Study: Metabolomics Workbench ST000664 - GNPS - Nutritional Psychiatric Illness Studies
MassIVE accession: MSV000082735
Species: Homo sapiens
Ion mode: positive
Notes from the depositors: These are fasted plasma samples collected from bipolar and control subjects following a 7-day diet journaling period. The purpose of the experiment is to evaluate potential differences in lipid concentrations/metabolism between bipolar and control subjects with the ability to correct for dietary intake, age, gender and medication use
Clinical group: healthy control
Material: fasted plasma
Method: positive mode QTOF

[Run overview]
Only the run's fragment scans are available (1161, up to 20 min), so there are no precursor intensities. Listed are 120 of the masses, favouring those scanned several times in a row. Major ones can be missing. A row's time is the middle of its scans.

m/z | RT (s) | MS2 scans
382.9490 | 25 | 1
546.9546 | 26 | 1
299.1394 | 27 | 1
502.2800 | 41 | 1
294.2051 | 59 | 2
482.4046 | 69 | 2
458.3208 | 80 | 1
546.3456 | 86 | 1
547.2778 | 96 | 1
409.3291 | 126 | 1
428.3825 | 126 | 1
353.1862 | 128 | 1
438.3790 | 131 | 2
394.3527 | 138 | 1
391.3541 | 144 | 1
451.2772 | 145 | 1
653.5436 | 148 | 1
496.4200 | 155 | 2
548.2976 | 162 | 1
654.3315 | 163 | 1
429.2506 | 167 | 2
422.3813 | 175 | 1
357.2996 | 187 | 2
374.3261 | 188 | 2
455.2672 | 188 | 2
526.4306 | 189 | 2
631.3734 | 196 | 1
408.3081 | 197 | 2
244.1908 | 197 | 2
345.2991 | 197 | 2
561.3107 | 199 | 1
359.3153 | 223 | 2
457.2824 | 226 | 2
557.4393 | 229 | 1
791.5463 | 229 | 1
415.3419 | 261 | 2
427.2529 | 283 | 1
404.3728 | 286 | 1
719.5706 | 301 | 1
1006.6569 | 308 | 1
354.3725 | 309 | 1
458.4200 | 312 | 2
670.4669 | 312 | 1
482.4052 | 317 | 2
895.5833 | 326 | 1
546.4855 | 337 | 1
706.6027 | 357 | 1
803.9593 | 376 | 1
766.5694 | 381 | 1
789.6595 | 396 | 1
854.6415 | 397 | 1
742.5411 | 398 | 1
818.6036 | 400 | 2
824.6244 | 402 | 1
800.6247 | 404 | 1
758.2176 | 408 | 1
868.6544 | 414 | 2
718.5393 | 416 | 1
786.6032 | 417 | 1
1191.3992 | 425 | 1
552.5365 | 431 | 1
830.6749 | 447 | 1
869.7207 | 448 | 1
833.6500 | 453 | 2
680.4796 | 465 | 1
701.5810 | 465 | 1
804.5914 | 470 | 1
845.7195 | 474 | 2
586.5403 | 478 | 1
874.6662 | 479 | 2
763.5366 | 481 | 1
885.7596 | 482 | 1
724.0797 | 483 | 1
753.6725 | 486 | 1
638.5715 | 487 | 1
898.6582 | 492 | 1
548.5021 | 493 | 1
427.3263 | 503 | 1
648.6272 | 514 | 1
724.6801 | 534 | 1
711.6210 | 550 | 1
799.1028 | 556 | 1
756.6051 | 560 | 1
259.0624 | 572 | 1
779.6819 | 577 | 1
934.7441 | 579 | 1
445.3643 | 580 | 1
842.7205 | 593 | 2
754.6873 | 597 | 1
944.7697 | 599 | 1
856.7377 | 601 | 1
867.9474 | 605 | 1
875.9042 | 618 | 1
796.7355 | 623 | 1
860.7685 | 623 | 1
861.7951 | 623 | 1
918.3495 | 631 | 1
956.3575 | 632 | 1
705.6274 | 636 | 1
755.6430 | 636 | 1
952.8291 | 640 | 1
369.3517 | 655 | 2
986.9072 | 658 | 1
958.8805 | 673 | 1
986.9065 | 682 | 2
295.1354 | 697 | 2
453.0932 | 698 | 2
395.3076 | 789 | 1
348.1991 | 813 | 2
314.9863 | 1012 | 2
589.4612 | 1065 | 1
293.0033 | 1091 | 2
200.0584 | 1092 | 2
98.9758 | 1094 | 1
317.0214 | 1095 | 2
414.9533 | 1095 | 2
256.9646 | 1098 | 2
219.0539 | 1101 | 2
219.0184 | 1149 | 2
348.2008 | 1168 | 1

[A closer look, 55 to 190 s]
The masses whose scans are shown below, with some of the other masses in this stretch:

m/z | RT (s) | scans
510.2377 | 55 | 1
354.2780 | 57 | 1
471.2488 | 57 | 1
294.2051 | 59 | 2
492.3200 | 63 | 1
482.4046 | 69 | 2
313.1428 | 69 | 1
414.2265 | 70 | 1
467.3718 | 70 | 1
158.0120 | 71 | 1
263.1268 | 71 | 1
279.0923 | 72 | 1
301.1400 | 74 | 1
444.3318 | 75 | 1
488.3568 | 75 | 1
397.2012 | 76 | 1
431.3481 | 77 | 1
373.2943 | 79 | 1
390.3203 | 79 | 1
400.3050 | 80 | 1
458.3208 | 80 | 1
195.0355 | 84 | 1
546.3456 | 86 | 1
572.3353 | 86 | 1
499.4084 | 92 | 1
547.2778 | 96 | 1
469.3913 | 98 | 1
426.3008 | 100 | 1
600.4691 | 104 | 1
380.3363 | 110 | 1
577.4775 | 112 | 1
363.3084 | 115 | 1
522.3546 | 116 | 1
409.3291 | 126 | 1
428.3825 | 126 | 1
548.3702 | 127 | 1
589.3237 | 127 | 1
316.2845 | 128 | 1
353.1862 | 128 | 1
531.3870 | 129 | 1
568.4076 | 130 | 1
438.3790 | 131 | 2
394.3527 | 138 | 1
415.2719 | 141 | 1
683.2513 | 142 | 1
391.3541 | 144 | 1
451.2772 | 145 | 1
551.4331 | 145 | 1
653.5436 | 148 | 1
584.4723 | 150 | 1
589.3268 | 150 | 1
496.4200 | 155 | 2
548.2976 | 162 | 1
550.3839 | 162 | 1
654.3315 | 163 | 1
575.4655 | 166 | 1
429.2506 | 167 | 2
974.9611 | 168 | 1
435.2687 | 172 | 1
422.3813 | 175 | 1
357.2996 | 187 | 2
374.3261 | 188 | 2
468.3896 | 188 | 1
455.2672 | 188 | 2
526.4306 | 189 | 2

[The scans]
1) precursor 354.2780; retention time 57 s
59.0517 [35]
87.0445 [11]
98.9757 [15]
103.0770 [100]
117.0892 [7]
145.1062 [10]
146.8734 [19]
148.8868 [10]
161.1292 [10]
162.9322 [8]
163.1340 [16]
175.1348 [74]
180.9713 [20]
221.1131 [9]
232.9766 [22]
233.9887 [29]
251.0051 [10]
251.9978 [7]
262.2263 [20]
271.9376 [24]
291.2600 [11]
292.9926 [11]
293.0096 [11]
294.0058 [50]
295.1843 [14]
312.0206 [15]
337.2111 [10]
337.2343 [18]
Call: Fragments with one fitting formula: 163.1340 C8H19O3+, 87.0445 C4H7O2+.

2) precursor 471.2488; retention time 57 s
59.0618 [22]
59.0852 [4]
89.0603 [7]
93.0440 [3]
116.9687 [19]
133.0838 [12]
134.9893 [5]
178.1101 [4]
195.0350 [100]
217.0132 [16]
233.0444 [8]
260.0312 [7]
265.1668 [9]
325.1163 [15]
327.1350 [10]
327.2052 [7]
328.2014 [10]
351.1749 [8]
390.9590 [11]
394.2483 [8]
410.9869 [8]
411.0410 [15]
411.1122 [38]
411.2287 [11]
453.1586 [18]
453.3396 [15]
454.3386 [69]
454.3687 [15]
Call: Neutral losses: C2H4O2 to 411.2287. Fragments with one fitting formula: 89.0603 C4H9O2+.

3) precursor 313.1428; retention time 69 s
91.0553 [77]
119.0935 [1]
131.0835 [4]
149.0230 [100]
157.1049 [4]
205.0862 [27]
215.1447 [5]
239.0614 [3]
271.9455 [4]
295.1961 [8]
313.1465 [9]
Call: Likely Benzyl butyl phthalate, CCCCOC(=O)c1ccccc1C(=O)OCc1ccccc1 or a close isomer (C19H20O4, [M+H]+).
Peaks:
  91.0553 = C7H7+
  149.0230 = C8H5O3+
  205.0862 = C12H13O3+
  215.1447 = C15H19O+
  313.1465 = C19H21O4+ (precursor)
Candidates for C19H20O4 [M+H]+, with the chance of each:
  Benzyl butyl phthalate, CCCCOC(=O)c1ccccc1C(=O)OCc1ccccc1: 0.44
  not listed: 0.56

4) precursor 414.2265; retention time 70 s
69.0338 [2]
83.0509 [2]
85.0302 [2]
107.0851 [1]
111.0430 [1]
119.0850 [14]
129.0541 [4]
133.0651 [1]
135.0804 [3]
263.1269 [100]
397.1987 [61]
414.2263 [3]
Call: C24H32NO5+; most likely C24H28O5 as [M+NH4]+. No structure assigned.
Peaks:
  119.0850 = C9H11+
  129.0541 = C6H9O3+
  263.1269 = C15H19O4+
  414.2263 = C24H32NO5+ (precursor)

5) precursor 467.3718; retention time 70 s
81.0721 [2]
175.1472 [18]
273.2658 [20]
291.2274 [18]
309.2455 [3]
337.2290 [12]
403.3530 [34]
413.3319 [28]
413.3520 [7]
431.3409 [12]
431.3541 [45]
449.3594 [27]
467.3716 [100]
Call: Ion formula probably C28H51O5+. A better scan would help confirm this.

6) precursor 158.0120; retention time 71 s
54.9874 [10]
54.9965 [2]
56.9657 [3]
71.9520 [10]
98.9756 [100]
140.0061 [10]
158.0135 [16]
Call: Reads as inorganic or metal-containing ion.

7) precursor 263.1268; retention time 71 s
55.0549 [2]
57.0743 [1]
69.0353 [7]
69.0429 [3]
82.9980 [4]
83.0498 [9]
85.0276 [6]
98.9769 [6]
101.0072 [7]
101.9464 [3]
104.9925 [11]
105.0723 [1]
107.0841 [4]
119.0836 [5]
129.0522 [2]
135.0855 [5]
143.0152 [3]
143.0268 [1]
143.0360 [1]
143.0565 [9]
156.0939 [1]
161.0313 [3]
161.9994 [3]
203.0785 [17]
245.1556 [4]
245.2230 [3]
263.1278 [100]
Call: Ion formula probably C15H19O4+. A better scan would help confirm this.

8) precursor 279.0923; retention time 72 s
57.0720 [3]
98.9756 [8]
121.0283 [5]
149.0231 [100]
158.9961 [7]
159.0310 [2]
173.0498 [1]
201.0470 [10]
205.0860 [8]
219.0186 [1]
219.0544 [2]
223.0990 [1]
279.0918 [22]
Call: Composition C18H16OP+; not identified further. Much of the strong signal is not assigned to this ion.

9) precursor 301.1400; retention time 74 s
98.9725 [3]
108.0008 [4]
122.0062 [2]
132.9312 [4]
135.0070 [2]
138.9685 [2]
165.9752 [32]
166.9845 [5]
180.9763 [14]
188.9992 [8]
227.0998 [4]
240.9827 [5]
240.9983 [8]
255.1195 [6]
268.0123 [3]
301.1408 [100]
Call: Ion formula probably C16H22NaO4+.

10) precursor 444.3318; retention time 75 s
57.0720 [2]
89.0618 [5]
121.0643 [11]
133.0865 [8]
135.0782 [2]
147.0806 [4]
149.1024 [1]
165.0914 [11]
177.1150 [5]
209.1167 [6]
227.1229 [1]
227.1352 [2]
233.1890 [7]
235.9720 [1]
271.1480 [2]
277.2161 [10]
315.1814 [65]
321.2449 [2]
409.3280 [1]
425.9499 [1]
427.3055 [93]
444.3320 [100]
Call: [M+NH4]+ of C24H42O6, probably CC(C)(C)CC(C)(C)c1ccc(OCCOCCOCCOCCOCCO)cc1. Class: Benzene and substituted derivatives.
Peaks:
  121.0643 = C8H9O+
  165.0914 = C10H13O2+
  209.1167 = C12H17O3+
  233.1890 = C16H25O+ (piece *CCOc1ccc(C(C)(C)CC(C)(C)C)cc1)
  315.1814 = C16H27O6+ (piece *c1ccc(OCCOCCOCCOCCOCCO)cc1)
  427.3055 = C24H43O6+
  444.3320 = C24H46NO6+ (precursor)
Candidates for C24H42O6 [M+NH4]+, with the chance of each:
  CC(C)(C)CC(C)(C)c1ccc(OCCOCCOCCOCCOCCO)cc1: 0.74
  CCCCCC(C)(C)c1ccc(OCCOCCOCCOCCOCCO)cc1: 0.05
  not listed: 0.21

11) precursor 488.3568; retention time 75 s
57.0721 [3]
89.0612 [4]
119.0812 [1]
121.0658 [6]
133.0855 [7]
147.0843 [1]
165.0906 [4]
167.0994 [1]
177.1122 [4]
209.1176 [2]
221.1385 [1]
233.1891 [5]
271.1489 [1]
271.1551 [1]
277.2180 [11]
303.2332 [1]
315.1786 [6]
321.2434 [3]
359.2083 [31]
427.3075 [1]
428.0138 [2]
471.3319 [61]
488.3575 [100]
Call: [M+NH4]+ of C26H46O7, probably CC(C)(C)CC(C)(C)c1ccc(OCCOCCOCCOCCOCCOCCO)cc1.
Peaks:
  121.0658 = C8H9O+
  165.0906 = C10H13O2+
  233.1891 = C16H25O+ (piece *CCOc1ccc(C(C)(C)CC(C)(C)C)cc1)
  315.1786 = C16H27O6+
  359.2083 = C18H31O7+ (piece *c1ccc(OCCOCCOCCOCCOCCOCCO)cc1)
  471.3319 = C26H47O7+
  488.3575 = C26H50NO7+ (precursor)
Candidates for C26H46O7 [M+NH4]+, with the chance of each:
  CC(C)(C)CC(C)(C)c1ccc(OCCOCCOCCOCCOCCOCCO)cc1: 0.78
  not listed: 0.22

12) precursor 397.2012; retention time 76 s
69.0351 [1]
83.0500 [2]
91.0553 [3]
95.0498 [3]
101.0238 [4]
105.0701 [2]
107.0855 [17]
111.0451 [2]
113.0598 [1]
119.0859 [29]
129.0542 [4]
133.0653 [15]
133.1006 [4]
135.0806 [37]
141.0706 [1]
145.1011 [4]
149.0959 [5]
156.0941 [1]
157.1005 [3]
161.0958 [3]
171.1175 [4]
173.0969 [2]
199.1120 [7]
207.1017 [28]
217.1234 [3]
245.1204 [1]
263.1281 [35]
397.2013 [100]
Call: Ion formula probably C24H29O5+.
Peaks:
  83.0500 = C5H7O+
  91.0553 = C7H7+
  95.0498 = C6H7O+
  101.0238 = C4H5O3+
  105.0701 = C8H9+
  107.0855 = C8H11+
  111.0451 = C6H7O2+
  119.0859 = C9H11+
  129.0542 = C6H9O3+
  133.0653 = C9H9O+
  133.1006 = C10H13+
  135.0806 = C9H11O+
  145.1011 = C11H13+
  149.0959 = C10H13O+
  157.1005 = C12H13+
  161.0958 = C11H13O+
  171.1175 = C13H15+
  173.0969 = C12H13O+
  199.1120 = C14H15O+
  207.1017 = C12H15O3+
  217.1234 = C14H17O2+
  263.1281 = C15H19O4+
  397.2013 = C24H29O5+ (precursor)
Candidates for C24H30O6 [M+H-H2O]+, with the chance of each:
  Dimethyldibenzylidene sorbitol, Cc1ccc(C2OC3COC(c4ccc(C)c(C)c4)OC3C(C(O)CO)O2)cc1C: 0.10
  Cc1cc(C)cc(C2OC3COC(c4cc(C)cc(C)c4)OC3C(C(O)CO)O2)c1: 0.03
  not listed: 0.87

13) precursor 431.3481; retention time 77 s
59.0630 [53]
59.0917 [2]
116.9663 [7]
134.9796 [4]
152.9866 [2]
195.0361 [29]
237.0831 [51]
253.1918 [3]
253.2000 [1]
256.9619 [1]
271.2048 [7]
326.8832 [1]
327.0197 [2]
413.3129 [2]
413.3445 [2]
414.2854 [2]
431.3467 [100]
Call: Composition C23H47N2O5+; not identified further. This ion alone may not settle the call. Much of the strong signal is not assigned to this ion.

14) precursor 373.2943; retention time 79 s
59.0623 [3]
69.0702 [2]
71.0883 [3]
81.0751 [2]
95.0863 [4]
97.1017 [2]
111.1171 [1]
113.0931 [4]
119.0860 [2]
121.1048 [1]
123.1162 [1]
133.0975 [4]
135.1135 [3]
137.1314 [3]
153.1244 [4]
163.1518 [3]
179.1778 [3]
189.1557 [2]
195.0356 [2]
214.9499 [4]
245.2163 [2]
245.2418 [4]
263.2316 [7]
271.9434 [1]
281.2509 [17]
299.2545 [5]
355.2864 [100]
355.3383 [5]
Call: Ion formula probably C21H41O5+. This ion alone may not settle the call.
Peaks:
  355.2864 = C21H39O4+

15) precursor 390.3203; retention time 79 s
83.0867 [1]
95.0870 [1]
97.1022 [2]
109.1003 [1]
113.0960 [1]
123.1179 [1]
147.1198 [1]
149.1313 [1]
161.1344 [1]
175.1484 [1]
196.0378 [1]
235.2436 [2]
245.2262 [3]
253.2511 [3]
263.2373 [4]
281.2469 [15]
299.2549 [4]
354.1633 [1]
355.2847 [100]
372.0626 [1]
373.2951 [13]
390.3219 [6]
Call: C21H44NO5+; most likely C21H40O5 as [M+NH4]+. No structure assigned.
Peaks:
  281.2469 = C18H33O2+
  355.2847 = C21H39O4+
  373.2951 = C21H41O5+
  390.3219 = C21H44NO5+ (precursor)

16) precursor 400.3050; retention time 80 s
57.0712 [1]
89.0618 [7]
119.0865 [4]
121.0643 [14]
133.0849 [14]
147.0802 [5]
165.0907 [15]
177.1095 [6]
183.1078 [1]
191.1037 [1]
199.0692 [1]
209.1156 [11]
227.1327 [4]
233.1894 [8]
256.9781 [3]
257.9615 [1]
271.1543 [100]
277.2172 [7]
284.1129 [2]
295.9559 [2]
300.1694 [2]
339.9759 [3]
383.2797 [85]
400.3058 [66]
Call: Tentatively Triton X-45(n=4), CC(C)(C)CC(C)(C)c1ccc(OCCOCCOCCOCCO)cc1 (C22H38O5, [M+NH4]+).
Peaks:
  121.0643 = C8H9O+
  147.0802 = C10H11O+
  165.0907 = C10H13O2+
  271.1543 = C14H23O5+
  383.2797 = C22H39O5+
  400.3058 = C22H42NO5+ (precursor)
Candidates for C22H38O5 [M+NH4]+, with the chance of each:
  Triton X-45(n=4), CC(C)(C)CC(C)(C)c1ccc(OCCOCCOCCOCCO)cc1: 0.69
  CCCCCC(C)(C)c1ccc(OCCOCCOCCOCCO)cc1: 0.03
  not listed: 0.28

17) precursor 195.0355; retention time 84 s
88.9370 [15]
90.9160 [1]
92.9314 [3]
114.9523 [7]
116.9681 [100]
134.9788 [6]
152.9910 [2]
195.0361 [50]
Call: Reads as inorganic or metal-containing ion.

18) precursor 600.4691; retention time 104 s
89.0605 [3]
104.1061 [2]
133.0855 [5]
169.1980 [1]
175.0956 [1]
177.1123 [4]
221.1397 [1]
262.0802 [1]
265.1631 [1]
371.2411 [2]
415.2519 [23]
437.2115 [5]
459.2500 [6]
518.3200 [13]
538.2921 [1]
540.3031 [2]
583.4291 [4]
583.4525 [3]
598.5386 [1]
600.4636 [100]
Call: Fragments with one fitting formula: 104.1061 C5H14NO+, 89.0605 C4H9O2+.

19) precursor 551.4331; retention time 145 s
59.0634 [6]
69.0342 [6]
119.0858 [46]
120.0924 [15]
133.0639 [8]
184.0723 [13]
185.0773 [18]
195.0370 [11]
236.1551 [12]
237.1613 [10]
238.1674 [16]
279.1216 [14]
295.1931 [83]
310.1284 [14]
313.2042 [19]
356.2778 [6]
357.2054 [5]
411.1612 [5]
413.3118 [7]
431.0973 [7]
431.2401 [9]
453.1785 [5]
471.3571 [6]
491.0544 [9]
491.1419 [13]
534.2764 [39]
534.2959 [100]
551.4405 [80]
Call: Fragments with one fitting formula: 119.0858 C9H11+, 69.0342 C4H5O+.

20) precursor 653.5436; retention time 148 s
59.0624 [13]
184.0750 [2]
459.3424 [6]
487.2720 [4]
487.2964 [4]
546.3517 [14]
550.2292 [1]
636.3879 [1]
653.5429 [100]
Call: Ion formula probably C38H73N2O6+. This ion alone may not settle the call.

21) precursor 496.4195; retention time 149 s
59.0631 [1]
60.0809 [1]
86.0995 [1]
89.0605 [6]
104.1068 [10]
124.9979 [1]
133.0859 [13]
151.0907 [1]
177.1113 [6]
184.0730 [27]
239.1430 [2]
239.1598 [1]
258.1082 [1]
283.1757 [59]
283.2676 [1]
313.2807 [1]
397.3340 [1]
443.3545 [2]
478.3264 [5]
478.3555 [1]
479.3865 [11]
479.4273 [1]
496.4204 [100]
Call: Fragments with one fitting formula: 104.1068 C5H14NO+, 89.0605 C4H9O2+. Commonly read as 104.1068 (choline), though other structures fit.

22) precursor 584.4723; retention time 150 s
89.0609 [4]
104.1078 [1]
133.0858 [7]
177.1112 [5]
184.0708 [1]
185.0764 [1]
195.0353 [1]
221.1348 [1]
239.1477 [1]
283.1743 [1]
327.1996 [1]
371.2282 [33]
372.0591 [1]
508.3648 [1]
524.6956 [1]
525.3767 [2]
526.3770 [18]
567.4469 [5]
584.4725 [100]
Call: Tentatively CCCCCCCCCCCCCCOCCOCCOCCOCCOCCOCCOCCOCCO or a related isomer (C30H62O9, [M+NH4]+).
Peaks:
  89.0609 = C4H9O2+
  133.0858 = C6H13O3+
  177.1112 = C8H17O4+
  371.2282 = C16H35O9+
  567.4469 = C30H63O9+
  584.4725 = C30H66NO9+ (precursor)
Candidates for C30H62O9 [M+NH4]+, with the chance of each:
  CCCCCCCCCCCCCCOCCOCCOCCOCCOCCOCCOCCOCCO: 0.39
  CCCCCCCCCCCCC(C)OCCOCCOCCOCCOCCOCCOCCOCCO (in silico): 0.05
  not listed: 0.56

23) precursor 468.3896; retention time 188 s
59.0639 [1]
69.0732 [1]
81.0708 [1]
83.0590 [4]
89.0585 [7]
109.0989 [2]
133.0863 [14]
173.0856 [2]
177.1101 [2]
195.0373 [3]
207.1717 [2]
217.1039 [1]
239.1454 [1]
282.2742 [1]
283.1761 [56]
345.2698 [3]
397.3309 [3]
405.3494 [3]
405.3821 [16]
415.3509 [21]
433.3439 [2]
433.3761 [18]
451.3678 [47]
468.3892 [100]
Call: Ion formula probably C24H54NO7+. The call may need more than this one scan.

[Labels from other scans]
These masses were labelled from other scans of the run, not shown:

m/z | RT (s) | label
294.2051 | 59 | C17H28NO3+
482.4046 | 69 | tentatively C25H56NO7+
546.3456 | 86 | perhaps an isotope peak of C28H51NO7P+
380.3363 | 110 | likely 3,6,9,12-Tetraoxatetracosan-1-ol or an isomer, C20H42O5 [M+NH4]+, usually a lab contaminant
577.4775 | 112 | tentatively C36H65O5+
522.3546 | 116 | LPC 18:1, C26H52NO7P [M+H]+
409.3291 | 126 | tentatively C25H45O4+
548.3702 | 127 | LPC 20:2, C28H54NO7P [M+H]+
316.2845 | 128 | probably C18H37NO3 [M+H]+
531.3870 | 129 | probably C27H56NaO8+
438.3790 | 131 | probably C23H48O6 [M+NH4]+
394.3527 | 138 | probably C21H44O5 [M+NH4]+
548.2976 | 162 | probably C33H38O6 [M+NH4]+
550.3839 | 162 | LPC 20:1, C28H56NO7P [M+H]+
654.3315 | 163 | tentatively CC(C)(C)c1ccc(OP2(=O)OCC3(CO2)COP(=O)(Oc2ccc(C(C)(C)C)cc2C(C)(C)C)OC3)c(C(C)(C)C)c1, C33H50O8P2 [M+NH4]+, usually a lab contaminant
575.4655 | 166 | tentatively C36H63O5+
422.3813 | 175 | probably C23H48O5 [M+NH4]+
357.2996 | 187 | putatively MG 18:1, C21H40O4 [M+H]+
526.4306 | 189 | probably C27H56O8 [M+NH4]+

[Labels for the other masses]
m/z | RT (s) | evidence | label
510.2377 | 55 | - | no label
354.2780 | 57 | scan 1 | no label
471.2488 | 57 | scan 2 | no label
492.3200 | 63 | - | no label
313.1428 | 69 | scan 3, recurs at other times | likely Benzyl butyl phthalate or an isomer, C19H20O4 [M+H]+, usually a lab contaminant (perhaps background, or a peak's tail)
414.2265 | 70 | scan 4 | probably C24H28O5 [M+NH4]+
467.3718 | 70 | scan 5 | tentatively C28H51O5+
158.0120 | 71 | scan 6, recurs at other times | probably an inorganic or metal-containing ion (perhaps background, or a peak's tail)
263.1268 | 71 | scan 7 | tentatively C15H19O4+
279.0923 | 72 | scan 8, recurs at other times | probably C18H16OP+ (the spectrum may be mixed) (perhaps background, or a peak's tail)
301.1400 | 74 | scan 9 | tentatively C16H22NaO4+
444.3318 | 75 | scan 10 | likely CC(C)(C)CC(C)(C)c1ccc(OCCOCCOCCOCCOCCO)cc1, C24H42O6 [M+NH4]+, usually a lab contaminant
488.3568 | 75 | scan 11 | likely CC(C)(C)CC(C)(C)c1ccc(OCCOCCOCCOCCOCCOCCO)cc1, C26H46O7 [M+NH4]+, usually a lab contaminant
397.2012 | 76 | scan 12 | tentatively C24H29O5+
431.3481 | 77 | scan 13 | probably C23H47N2O5+ (the spectrum may be mixed)
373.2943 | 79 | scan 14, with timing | probably [M+H]+ of the molecule that gives 390.3203 (C21H40O5)
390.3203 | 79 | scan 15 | probably C21H40O5 [M+NH4]+
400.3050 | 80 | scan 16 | tentatively Triton X-45(n=4), C22H38O5 [M+NH4]+, usually a lab contaminant
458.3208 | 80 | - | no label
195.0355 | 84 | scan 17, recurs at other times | probably an inorganic or metal-containing ion (perhaps background, or a peak's tail)
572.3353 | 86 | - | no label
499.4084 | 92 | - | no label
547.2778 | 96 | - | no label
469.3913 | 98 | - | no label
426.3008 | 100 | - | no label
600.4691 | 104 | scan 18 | no label
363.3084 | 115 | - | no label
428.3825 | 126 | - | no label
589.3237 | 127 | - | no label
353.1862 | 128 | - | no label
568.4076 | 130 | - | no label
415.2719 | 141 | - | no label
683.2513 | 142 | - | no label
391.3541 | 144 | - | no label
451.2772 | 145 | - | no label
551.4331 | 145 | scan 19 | no label
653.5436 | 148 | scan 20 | tentatively C38H73N2O6+
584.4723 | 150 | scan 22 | tentatively CCCCCCCCCCCCCCOCCOCCOCCOCCOCCOCCOCCOCCO or an isomer, C30H62O9 [M+NH4]+, usually a lab contaminant
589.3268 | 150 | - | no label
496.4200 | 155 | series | likely a PEG-type polymer or detergent, in a series 44.026 Da apart in neutral mass
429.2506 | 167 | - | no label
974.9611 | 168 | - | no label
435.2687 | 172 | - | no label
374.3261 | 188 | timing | probably [M+NH4]+ of the molecule that gives 357.2996 (putatively MG 18:1)
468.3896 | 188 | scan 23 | tentatively C24H54NO7+
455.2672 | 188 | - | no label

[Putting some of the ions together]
- At 79 s, 2 masses probably come from one molecule, C21H40O5: 390.3203 [M+NH4]+ and 373.2943 [M+H]+.
- At 187 s, 2 masses probably come from one molecule, putatively MG 18:1 (C21H40O4): 357.2996 [M+H]+ and 374.3261 [M+NH4]+.